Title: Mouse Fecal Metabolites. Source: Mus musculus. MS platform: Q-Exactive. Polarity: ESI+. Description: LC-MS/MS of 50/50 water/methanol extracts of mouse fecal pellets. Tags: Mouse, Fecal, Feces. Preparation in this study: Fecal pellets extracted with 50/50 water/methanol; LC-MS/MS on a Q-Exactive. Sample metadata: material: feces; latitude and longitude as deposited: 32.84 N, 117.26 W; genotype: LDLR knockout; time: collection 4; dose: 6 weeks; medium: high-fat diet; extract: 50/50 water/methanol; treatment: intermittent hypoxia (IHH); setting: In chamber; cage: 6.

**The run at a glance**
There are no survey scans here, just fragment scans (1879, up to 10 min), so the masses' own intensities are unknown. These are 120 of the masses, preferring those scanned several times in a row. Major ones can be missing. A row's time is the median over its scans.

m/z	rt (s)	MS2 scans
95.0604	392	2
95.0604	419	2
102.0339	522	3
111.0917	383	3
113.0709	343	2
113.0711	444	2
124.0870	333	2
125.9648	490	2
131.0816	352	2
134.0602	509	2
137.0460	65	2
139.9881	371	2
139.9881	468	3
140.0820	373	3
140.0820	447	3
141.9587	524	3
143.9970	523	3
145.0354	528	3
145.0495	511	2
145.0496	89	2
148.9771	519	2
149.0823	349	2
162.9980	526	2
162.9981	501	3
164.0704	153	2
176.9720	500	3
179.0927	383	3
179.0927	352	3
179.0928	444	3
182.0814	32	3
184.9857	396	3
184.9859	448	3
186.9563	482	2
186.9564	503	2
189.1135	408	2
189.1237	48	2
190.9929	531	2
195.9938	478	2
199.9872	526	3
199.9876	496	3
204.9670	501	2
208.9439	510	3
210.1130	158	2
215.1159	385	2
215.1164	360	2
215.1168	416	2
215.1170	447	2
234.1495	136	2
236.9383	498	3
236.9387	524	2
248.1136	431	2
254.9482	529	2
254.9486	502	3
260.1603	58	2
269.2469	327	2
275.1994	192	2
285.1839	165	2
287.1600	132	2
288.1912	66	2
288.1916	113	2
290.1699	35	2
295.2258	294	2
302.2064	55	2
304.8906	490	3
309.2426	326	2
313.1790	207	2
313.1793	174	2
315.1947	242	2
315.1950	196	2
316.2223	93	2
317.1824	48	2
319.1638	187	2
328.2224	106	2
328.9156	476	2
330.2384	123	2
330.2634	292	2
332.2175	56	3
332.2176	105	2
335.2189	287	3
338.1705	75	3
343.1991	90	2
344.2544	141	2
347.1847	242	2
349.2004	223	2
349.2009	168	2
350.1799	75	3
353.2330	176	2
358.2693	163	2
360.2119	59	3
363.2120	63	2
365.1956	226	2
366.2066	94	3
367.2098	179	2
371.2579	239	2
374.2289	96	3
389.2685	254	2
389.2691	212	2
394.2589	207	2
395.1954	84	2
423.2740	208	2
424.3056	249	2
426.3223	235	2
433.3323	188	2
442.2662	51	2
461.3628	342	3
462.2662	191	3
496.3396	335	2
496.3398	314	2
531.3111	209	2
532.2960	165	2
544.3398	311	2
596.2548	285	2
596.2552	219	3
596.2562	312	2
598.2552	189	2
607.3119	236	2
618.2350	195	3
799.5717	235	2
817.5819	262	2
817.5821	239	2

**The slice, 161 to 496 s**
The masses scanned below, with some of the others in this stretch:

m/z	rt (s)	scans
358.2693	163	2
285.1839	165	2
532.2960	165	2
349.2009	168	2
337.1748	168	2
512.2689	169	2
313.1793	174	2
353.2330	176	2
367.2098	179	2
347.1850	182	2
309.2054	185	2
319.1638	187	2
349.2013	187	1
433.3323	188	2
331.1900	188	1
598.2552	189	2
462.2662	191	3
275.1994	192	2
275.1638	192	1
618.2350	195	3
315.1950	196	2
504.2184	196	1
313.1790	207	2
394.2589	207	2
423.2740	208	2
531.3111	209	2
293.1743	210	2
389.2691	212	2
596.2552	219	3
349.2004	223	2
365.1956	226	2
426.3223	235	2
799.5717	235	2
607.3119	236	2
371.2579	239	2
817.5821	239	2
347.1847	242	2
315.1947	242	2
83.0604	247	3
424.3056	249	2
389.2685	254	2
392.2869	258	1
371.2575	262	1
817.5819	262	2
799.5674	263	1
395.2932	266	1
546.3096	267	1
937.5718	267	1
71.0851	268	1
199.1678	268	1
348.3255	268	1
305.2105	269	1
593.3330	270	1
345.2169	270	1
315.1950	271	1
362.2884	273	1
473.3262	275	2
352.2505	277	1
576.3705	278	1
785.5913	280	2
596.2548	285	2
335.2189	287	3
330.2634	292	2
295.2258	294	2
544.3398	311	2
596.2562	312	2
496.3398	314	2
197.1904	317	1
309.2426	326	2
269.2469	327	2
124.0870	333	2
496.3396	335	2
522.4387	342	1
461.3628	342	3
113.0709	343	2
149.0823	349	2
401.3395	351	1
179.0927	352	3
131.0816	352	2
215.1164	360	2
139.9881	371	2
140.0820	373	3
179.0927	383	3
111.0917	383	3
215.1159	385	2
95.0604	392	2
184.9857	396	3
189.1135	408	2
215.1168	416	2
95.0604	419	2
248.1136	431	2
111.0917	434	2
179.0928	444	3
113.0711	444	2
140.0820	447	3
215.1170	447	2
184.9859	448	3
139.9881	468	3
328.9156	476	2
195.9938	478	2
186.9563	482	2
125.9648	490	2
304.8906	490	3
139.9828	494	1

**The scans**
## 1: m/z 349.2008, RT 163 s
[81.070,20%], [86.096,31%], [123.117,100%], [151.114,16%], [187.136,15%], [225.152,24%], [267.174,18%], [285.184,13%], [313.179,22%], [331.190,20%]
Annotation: Candidate ion formulas, none certain: C21H25N4O+ 0.09. Neutral losses: H2O to 331.190, 2 H2O to 313.179, CH2O2 + H2O to 285.184. By mass alone: 123.117 C9H15+, 86.096 C5H12N+, 81.070 C6H9+. Commonly read as 86.096 (leucine or isoleucine immonium), though other structures fit.

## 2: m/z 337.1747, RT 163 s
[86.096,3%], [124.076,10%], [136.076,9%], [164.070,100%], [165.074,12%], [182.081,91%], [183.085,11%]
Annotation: C17H25N2O5+; most likely C17H24N2O5 as [M+H]+. No structure assigned. A better scan would help confirm this. Confidence 0.79.
Annotated peaks:
m/z 124.076 C7H10NO+
m/z 136.076 C8H10NO+
m/z 164.070 C9H10NO2+
m/z 182.081 C9H12NO3+

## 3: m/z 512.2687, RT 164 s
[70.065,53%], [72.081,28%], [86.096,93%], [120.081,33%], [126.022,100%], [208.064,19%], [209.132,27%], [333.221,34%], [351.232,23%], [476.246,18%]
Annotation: The ion is C26H42NO7S+. Confidence 0.92. Class: Steroids and steroid derivatives. A better scan would help confirm this.
Annotated peaks:
m/z 70.065 C4H8N+
m/z 72.081 C4H10N+
m/z 86.096 C5H12N+
m/z 120.081 C8H10N+
m/z 126.022 C2H8NO3S+
m/z 208.064 C7H14NO4S+
m/z 209.132 C16H17+
m/z 333.221 C24H29O+
m/z 351.232 C24H31O2+
m/z 476.246 C26H38NO5S+

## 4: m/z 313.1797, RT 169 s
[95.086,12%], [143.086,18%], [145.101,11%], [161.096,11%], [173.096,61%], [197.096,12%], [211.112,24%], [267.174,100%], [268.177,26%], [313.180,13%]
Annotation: The ion is C20H25O3+. Confidence 1.00.
Annotated peaks:
m/z 95.086 C7H11+
m/z 143.086 C11H11+
m/z 145.101 C11H13+
m/z 161.096 C11H13O+
m/z 173.096 C12H13O+
m/z 197.096 C14H13O+
m/z 211.112 C15H15O+
m/z 267.174 C19H23O+
m/z 313.180 C20H25O3+ (precursor)

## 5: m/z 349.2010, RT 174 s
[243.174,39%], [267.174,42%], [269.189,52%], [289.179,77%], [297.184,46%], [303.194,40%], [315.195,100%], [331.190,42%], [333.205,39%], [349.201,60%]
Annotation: The ion is best explained as C20H29O5+.
Annotated peaks:
m/z 243.174 C17H23O+
m/z 267.174 C19H23O+
m/z 269.189 C19H25O+
m/z 289.179 C18H25O3+
m/z 303.194 C19H27O3+
m/z 331.190 C20H27O4+
m/z 349.201 C20H29O5+ (precursor)

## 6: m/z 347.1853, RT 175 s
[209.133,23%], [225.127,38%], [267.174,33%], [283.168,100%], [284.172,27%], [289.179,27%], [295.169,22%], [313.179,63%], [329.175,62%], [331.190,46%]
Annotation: The ion is C20H27O5+. Confidence 1.00.
Annotated peaks:
m/z 209.133 C16H17+
m/z 225.127 C16H17O+
m/z 267.174 C19H23O+
m/z 283.168 C19H23O2+
m/z 289.179 C18H25O3+
m/z 329.175 C20H25O4+

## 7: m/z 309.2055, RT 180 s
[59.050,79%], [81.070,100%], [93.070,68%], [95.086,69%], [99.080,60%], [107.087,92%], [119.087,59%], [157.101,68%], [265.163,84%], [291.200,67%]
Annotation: The ion is C18H29O4+. Confidence 0.99.
Annotated peaks:
m/z 59.050 C3H7O+
m/z 81.070 C6H9+
m/z 93.070 C7H9+
m/z 95.086 C7H11+
m/z 99.080 C6H11O+
m/z 107.087 C8H11+
m/z 157.101 C12H13+

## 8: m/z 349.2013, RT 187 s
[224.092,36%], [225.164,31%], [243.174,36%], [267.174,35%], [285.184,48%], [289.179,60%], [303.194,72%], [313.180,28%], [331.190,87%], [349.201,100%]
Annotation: The ion is C20H29O5+. Confidence 1.00.
Annotated peaks:
m/z 225.164 C17H21+
m/z 243.174 C17H23O+
m/z 267.174 C19H23O+
m/z 285.184 C19H25O2+
m/z 289.179 C18H25O3+
m/z 303.194 C19H27O3+
m/z 313.180 C20H25O3+
m/z 331.190 C20H27O4+
m/z 349.201 C20H29O5+ (precursor)

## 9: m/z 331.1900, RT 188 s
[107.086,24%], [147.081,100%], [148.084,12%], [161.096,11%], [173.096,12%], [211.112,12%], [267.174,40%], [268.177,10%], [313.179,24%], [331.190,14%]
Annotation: The ion is C20H27O4+. Confidence 1.00.
Annotated peaks:
m/z 107.086 C8H11+
m/z 147.081 C10H11O+
m/z 161.096 C11H13O+
m/z 173.096 C12H13O+
m/z 211.112 C15H15O+
m/z 267.174 C19H23O+
m/z 313.179 C20H25O3+
m/z 331.190 C20H27O4+ (precursor)

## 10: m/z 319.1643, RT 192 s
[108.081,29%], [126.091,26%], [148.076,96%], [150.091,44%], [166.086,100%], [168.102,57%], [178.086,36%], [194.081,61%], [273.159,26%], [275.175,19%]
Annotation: C17H23N2O4+; most likely C17H22N2O4 as [M+H]+. No structure assigned. Confidence 0.82.
Annotated peaks:
m/z 108.081 C7H10N+
m/z 126.091 C7H12NO+
m/z 148.076 C9H10NO+
m/z 150.091 C9H12NO+
m/z 166.086 C9H12NO2+
m/z 168.102 C9H14NO2+
m/z 178.086 C10H12NO2+
m/z 194.081 C10H12NO3+
m/z 273.159 C16H21N2O2+
m/z 275.175 C16H23N2O2+

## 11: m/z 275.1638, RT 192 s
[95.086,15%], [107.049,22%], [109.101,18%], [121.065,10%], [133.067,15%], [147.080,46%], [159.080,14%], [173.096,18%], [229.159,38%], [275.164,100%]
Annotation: The ion is C17H23O3+. Confidence 1.00. Class: Prenol lipids.
Annotated peaks:
m/z 95.086 C7H11+
m/z 107.049 C7H7O+
m/z 109.101 C8H13+
m/z 121.065 C8H9O+
m/z 147.080 C10H11O+
m/z 159.080 C11H11O+
m/z 173.096 C12H13O+
m/z 229.159 C16H21O+
m/z 275.164 C17H23O3+ (precursor)

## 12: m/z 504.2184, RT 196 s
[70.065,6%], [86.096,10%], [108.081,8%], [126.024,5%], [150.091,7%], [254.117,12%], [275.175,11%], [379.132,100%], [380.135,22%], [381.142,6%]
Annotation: By mass alone: 108.081 C7H10N+, 86.096 C5H12N+, 70.065 C4H8N+.

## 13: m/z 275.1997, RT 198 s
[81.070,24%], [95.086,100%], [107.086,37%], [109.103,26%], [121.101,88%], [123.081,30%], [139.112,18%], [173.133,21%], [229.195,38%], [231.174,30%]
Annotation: The ion is C18H27O2+. Confidence 1.00.
Annotated peaks:
m/z 81.070 C6H9+
m/z 95.086 C7H11+
m/z 107.086 C8H11+
m/z 121.101 C9H13+
m/z 123.081 C8H11O+
m/z 139.112 C9H15O+
m/z 173.133 C13H17+
m/z 229.195 C17H25+
m/z 231.174 C16H23O+

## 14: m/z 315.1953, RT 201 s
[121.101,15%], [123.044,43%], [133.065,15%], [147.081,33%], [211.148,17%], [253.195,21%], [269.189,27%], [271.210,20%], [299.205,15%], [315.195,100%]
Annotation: The ion is C20H27O3+. Confidence 0.99.
Annotated peaks:
m/z 121.101 C9H13+
m/z 123.044 C7H7O2+
m/z 133.065 C9H9O+
m/z 147.081 C10H11O+
m/z 211.148 C16H19+
m/z 253.195 C19H25+
m/z 269.189 C19H25O+
m/z 315.195 C20H27O3+ (precursor)

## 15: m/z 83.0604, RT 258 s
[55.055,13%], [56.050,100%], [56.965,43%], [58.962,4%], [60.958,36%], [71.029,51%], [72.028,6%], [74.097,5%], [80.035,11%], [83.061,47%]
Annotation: The ion is C4H7N2+. A better scan would help confirm this.

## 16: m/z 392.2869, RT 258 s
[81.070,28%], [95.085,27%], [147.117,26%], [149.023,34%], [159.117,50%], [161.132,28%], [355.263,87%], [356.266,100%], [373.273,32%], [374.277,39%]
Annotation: C24H39O4+; most likely C24H38O4 as [M+H]+. No structure assigned. Confidence 0.76. Class: Steroids and steroid derivatives. What was isolated is the M+1 isotope of that ion.

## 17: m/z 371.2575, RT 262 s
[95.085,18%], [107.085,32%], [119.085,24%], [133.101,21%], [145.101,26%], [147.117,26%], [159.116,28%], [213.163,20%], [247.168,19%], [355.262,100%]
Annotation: The ion is C24H35O3+. Confidence 1.00. Class: Steroids and steroid derivatives.
Annotated peaks:
m/z 95.085 C7H11+
m/z 107.085 C8H11+
m/z 119.085 C9H11+
m/z 133.101 C10H13+
m/z 145.101 C11H13+
m/z 147.117 C11H15+
m/z 159.116 C12H15+
m/z 213.163 C16H21+
m/z 247.168 C16H23O2+

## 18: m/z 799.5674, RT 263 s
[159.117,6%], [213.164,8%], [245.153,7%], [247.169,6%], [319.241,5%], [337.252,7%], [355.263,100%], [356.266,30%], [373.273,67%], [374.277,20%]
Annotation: Best ion formula, uncertain: C48H79O9+. This ion alone may not settle the call. Confidence 0.50.
Annotated peaks:
m/z 159.117 C12H15+
m/z 213.164 C16H21+
m/z 245.153 C16H21O2+
m/z 247.169 C16H23O2+
m/z 319.241 C24H31+
m/z 337.252 C24H33O+
m/z 355.263 C24H35O2+
m/z 373.273 C24H37O3+

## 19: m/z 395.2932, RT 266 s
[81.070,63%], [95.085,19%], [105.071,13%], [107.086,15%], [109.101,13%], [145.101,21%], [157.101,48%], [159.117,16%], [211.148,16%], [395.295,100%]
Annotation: The ion is C27H39O2+. A better scan would help confirm this. Confidence 0.95.
Annotated peaks:
m/z 81.070 C6H9+
m/z 95.085 C7H11+
m/z 107.086 C8H11+
m/z 109.101 C8H13+
m/z 145.101 C11H13+
m/z 157.101 C12H13+
m/z 159.117 C12H15+
m/z 211.148 C16H19+
m/z 395.295 C27H39O2+ (precursor)

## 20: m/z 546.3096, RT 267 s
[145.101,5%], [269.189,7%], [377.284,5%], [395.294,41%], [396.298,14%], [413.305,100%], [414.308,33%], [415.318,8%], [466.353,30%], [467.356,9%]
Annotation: Best ion formula, uncertain: C27H48NO8S+. A better scan would help confirm this.

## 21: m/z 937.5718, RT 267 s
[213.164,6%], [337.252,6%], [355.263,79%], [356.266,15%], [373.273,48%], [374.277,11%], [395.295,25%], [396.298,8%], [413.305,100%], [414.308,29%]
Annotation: Not annotated.

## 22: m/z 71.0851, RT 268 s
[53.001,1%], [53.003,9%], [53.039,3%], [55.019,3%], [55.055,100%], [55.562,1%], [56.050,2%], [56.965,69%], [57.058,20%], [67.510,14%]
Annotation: The ion is C5H11+. A better scan would help confirm this.

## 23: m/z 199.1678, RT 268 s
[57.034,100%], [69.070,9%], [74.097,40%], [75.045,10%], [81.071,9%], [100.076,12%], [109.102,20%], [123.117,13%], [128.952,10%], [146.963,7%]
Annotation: C12H23O2+; most likely C12H22O2 as [M+H]+. No structure assigned. Confidence 0.80.
Annotated peaks:
m/z 57.034 C3H5O+
m/z 69.070 C5H9+
m/z 75.045 C3H7O2+
m/z 81.071 C6H9+
m/z 109.102 C8H13+
m/z 123.117 C9H15+

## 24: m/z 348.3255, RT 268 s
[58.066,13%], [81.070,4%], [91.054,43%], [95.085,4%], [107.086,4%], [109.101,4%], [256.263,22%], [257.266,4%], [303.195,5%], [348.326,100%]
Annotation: C23H42NO+; most likely C23H42NO as [M]+. No structure assigned. Confidence 0.88. Class: Benzene and substituted derivatives.
Chance of each structure for C23H42NO [M]+:
0.17 C[N+](C)(CCCCCCCCCCCCCCO)Cc1ccccc1 (in silico)
0.83 none of these
Annotated peaks:
m/z 58.066 C3H8N+
m/z 81.070 C6H9+
m/z 91.054 C7H7+
m/z 95.085 C7H11+
m/z 107.086 C8H11+
m/z 109.101 C8H13+
m/z 256.263 C16H34NO+
m/z 348.326 C23H42NO+ (precursor)

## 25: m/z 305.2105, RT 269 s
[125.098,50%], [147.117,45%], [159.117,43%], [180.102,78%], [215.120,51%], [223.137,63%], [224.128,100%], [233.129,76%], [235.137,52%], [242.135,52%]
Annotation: The ion is C19H29O3+. A better scan would help confirm this. Some main peaks are unassigned, so the spectrum may be mixed.

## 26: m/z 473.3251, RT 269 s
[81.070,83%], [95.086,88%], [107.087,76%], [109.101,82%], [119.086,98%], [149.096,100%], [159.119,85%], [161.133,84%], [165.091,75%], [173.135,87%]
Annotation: C29H45O5+; most likely C29H44O5 as [M+H]+. No structure assigned. Confidence 0.84.
Annotated peaks:
m/z 81.070 C6H9+
m/z 95.086 C7H11+
m/z 109.101 C8H13+
m/z 119.086 C9H11+
m/z 149.096 C10H13O+
m/z 161.133 C12H17+
m/z 165.091 C10H13O2+

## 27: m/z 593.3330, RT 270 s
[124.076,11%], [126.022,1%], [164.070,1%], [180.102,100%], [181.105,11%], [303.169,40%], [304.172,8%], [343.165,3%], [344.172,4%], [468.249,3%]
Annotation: Tentatively Urobilinogen, CCC1=C(C)C(Cc2[nH]c(Cc3[nH]c(CC4NC(=O)C(C)=C4CC)c(C)c3CCC(=O)O)c(CCC(=O)O)c2C)NC1=O (C33H44N4O6, [M+H]+). Confidence 0.65. Class: Tetrapyrroles and derivatives.
Chance of each structure for C33H44N4O6 [M+H]+:
0.65 Urobilinogen, CCC1=C(C)C(Cc2[nH]c(Cc3[nH]c(CC4NC(=O)C(C)=C4CC)c(C)c3CCC(=O)O)c(CCC(=O)O)c2C)NC1=O
0.06 CCC1=C(C)C(Cc2[nH]c(Cc3[nH]c(CC4NC(=O)C(CC)=C4C)c(C)c3CCC(=O)O)c(CCC(=O)O)c2C)NC1=O
0.29 none of these
Annotated peaks:
m/z 124.076 C7H10NO+
m/z 180.102 C10H14NO2+
m/z 303.169 C17H23N2O3+

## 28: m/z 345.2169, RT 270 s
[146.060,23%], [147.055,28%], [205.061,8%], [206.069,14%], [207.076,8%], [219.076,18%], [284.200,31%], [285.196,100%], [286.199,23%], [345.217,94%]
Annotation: C20H29N2O3+; most likely C20H28N2O3 as [M+H]+. No structure assigned. Confidence 0.86.
Annotated peaks:
m/z 146.060 C9H8NO+
m/z 147.055 C8H7N2O+
m/z 205.061 C10H9N2O3+
m/z 206.069 C10H10N2O3+•
m/z 207.076 C10H11N2O3+
m/z 219.076 C11H11N2O3+
m/z 284.200 C19H26NO+
m/z 285.196 C18H25N2O+
m/z 345.217 C20H29N2O3+ (precursor)

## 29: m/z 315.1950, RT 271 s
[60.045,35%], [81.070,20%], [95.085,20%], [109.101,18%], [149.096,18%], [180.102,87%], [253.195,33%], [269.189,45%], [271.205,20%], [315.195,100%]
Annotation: The ion is C20H27O3+. Confidence 0.99.
Annotated peaks:
m/z 81.070 C6H9+
m/z 95.085 C7H11+
m/z 109.101 C8H13+
m/z 149.096 C10H13O+
m/z 253.195 C19H25+
m/z 269.189 C19H25O+
m/z 271.205 C19H27O+
m/z 315.195 C20H27O3+ (precursor)

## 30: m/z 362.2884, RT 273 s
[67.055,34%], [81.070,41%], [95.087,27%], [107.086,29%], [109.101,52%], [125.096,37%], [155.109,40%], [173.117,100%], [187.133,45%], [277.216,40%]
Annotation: Probably FA 19:1;O3, C19H36O5, as [M+NH4]+. Confidence 0.79.
Annotated peaks:
m/z 67.055 C5H7+
m/z 81.070 C6H9+
m/z 95.087 C7H11+
m/z 107.086 C8H11+
m/z 109.101 C8H13+
m/z 125.096 C8H13O+
m/z 173.117 C9H17O3+
m/z 187.133 C10H19O3+
m/z 277.216 C18H29O2+

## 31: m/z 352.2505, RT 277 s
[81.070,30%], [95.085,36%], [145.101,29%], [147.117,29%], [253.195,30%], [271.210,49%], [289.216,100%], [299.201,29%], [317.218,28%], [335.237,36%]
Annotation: C20H34NO4+; most likely C20H30O4 as [M+NH4]+. No structure assigned. A better scan would help confirm this. Confidence 0.85.
Annotated peaks:
m/z 81.070 C6H9+
m/z 95.085 C7H11+
m/z 145.101 C11H13+
m/z 147.117 C11H15+
m/z 253.195 C19H25+
m/z 289.216 C19H29O2+
m/z 299.201 C20H27O2+

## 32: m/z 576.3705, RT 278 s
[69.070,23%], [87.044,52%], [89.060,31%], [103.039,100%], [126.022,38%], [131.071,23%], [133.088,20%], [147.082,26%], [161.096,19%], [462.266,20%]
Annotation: Best ion formula, uncertain: C29H54NO10+. A better scan would help confirm this. Confidence 0.71.
Annotated peaks:
m/z 69.070 C5H9+
m/z 87.044 C4H7O2+
m/z 89.060 C4H9O2+
m/z 103.039 C4H7O3+
m/z 131.071 C6H11O3+
m/z 161.096 C11H13O+

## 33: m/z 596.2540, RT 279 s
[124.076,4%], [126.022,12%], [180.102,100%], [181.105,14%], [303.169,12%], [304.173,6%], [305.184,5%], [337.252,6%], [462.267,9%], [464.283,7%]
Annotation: Best ion formula, uncertain: C26H46NO10S2+. Confidence 0.53.
Annotated peaks:
m/z 126.022 C2H8NO3S+
m/z 180.102 C10H14NO2+
m/z 337.252 C24H33O+
m/z 462.267 C22H40NO9+
m/z 464.283 C22H42NO9+

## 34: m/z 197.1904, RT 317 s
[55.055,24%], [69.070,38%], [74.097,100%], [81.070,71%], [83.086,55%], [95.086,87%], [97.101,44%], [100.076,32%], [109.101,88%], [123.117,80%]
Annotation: The ion is C13H25O+. Confidence 0.92.
Annotated peaks:
m/z 55.055 C4H7+
m/z 69.070 C5H9+
m/z 81.070 C6H9+
m/z 83.086 C6H11+
m/z 95.086 C7H11+
m/z 97.101 C7H13+
m/z 109.101 C8H13+
m/z 123.117 C9H15+

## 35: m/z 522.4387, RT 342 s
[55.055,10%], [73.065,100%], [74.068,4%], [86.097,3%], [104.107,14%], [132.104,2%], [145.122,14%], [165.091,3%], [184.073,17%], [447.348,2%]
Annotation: Candidate ion formulas, none certain: C28H60NO7+ 0.16. By mass alone: 104.107 C5H14NO+, 55.055 C4H7+.

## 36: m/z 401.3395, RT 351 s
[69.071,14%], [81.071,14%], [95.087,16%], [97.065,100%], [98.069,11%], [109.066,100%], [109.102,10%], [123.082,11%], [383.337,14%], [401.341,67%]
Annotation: C27H45O2+; most likely C27H44O2 as [M+H]+. No structure assigned. Confidence 0.96. Class: Steroids and steroid derivatives.
Chance of each structure for C27H44O2 [M+H]+:
0.18 CC(C)CC(O)CC(C)C1CCC2C3CCC4=CC(=O)CCC4(C)C3CCC12C
0.16 3-oxocholest-4-en-26-ol, CC(CO)CCCC(C)C1CCC2C3CCC4=CC(=O)CCC4(C)C3CCC12C
0.07 25-Hydroxycholest-4-en-3-one, CC(CCCC(C)(C)O)C1CCC2C3CCC4=CC(=O)CCC4(C)C3CCC12C
0.05 CC(C)CCC(O)C(C)C1CCC2C3CCC4=CC(=O)CCC4(C)C3CCC12C
0.03 CC(C)C(O)CCC(C)C1CCC2C3CCC4=CC(=O)CCC4(C)C3CCC12C (in silico)
0.51 none of these
Annotated peaks:
m/z 69.071 C5H9+
m/z 81.071 C6H9+
m/z 95.087 C7H11+
m/z 97.065 C6H9O+
m/z 109.102 C8H13+
m/z 401.341 C27H45O2+ (precursor)

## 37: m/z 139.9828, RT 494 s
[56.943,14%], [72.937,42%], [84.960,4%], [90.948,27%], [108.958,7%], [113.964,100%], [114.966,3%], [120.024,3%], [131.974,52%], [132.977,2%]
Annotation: Likely inorganic or metal-containing ion. Confidence 0.80.

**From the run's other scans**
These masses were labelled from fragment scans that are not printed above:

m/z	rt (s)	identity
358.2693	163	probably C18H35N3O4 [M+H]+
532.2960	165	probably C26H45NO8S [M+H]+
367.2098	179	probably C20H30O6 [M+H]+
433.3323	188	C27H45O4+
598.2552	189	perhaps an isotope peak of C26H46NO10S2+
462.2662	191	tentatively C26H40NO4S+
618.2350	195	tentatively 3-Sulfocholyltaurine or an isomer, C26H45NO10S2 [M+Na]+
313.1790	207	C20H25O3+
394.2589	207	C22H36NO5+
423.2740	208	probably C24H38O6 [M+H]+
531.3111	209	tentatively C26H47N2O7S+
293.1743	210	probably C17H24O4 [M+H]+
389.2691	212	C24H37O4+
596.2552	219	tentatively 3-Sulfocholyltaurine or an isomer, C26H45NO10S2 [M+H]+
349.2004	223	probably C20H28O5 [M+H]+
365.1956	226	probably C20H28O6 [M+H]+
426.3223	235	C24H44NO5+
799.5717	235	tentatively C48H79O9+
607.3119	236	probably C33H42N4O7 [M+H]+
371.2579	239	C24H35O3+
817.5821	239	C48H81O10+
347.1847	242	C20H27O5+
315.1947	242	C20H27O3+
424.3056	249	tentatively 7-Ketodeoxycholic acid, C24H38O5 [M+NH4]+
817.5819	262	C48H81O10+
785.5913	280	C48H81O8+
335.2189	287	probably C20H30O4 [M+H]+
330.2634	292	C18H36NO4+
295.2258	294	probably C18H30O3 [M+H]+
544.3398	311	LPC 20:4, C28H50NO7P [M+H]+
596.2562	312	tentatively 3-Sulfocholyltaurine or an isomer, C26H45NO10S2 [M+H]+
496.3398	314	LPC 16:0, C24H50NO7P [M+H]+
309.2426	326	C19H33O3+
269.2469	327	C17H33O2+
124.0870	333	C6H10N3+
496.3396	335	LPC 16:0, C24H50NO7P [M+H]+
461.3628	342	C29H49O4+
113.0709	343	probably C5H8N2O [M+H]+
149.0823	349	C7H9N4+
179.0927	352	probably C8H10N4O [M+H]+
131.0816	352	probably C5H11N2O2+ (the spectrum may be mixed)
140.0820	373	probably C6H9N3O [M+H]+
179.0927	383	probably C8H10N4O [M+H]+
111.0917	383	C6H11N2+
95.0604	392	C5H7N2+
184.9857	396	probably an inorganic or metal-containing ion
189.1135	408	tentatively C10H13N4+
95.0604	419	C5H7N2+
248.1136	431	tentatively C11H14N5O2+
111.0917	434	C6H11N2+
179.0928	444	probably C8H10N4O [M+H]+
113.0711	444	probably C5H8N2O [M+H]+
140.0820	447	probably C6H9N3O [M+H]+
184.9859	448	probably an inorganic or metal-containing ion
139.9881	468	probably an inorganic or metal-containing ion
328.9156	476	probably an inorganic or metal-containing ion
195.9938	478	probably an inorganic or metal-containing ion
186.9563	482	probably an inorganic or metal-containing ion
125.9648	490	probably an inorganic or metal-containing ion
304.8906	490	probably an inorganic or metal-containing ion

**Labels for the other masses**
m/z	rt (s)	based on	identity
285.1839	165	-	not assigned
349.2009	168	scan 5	C20H29O5+
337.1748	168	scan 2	probably C17H24N2O5 [M+H]+
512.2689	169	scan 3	probably C26H42NO7S+
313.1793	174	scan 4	C20H25O3+
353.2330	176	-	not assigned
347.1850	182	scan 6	C20H27O5+
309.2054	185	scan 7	C18H29O4+
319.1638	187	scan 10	probably C17H22N2O4 [M+H]+
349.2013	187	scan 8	C20H29O5+
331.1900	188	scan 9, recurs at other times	C20H27O4+ (perhaps background, or a peak's tail)
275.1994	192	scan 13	C18H27O2+
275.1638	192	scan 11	C17H23O3+
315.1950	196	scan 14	C20H27O3+
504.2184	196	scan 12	not assigned
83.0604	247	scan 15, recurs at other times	probably C4H7N2+ (perhaps background, or a peak's tail)
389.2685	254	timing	probably [M+H-H2O]+ of the molecule that gives 424.3056 (tentatively 7-Ketodeoxycholic acid)
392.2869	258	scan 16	perhaps an isotope peak of C24H39O4+
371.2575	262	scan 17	C24H35O3+
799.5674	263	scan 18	tentatively C48H79O9+
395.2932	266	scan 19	probably C27H39O2+
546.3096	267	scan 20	tentatively C27H48NO8S+
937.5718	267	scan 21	not assigned
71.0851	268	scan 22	probably C5H11+
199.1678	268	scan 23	probably C12H22O2 [M+H]+
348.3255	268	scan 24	probably C23H42NO [M]+
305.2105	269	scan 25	probably C19H29O3+ (the spectrum may be mixed)
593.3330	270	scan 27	tentatively Urobilinogen, C33H44N4O6 [M+H]+
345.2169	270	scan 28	probably C20H28N2O3 [M+H]+
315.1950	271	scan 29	C20H27O3+
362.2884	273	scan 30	likely FA 19:1;O3, C19H36O5 [M+NH4]+
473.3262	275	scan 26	probably C29H44O5 [M+H]+
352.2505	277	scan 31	probably C20H30O4 [M+NH4]+
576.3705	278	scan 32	tentatively C29H54NO10+
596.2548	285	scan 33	tentatively C26H46NO10S2+
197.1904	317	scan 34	C13H25O+
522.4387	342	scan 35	not assigned
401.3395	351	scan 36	probably C27H44O2 [M+H]+
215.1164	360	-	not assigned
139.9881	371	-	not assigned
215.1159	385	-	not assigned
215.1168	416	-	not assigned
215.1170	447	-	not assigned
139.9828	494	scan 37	probably an inorganic or metal-containing ion

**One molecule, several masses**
- At 249 s, 2 masses probably come from one molecule, tentatively 7-Ketodeoxycholic acid (C24H38O5): 424.3056 [M+NH4]+ and 389.2685 [M+H-H2O]+.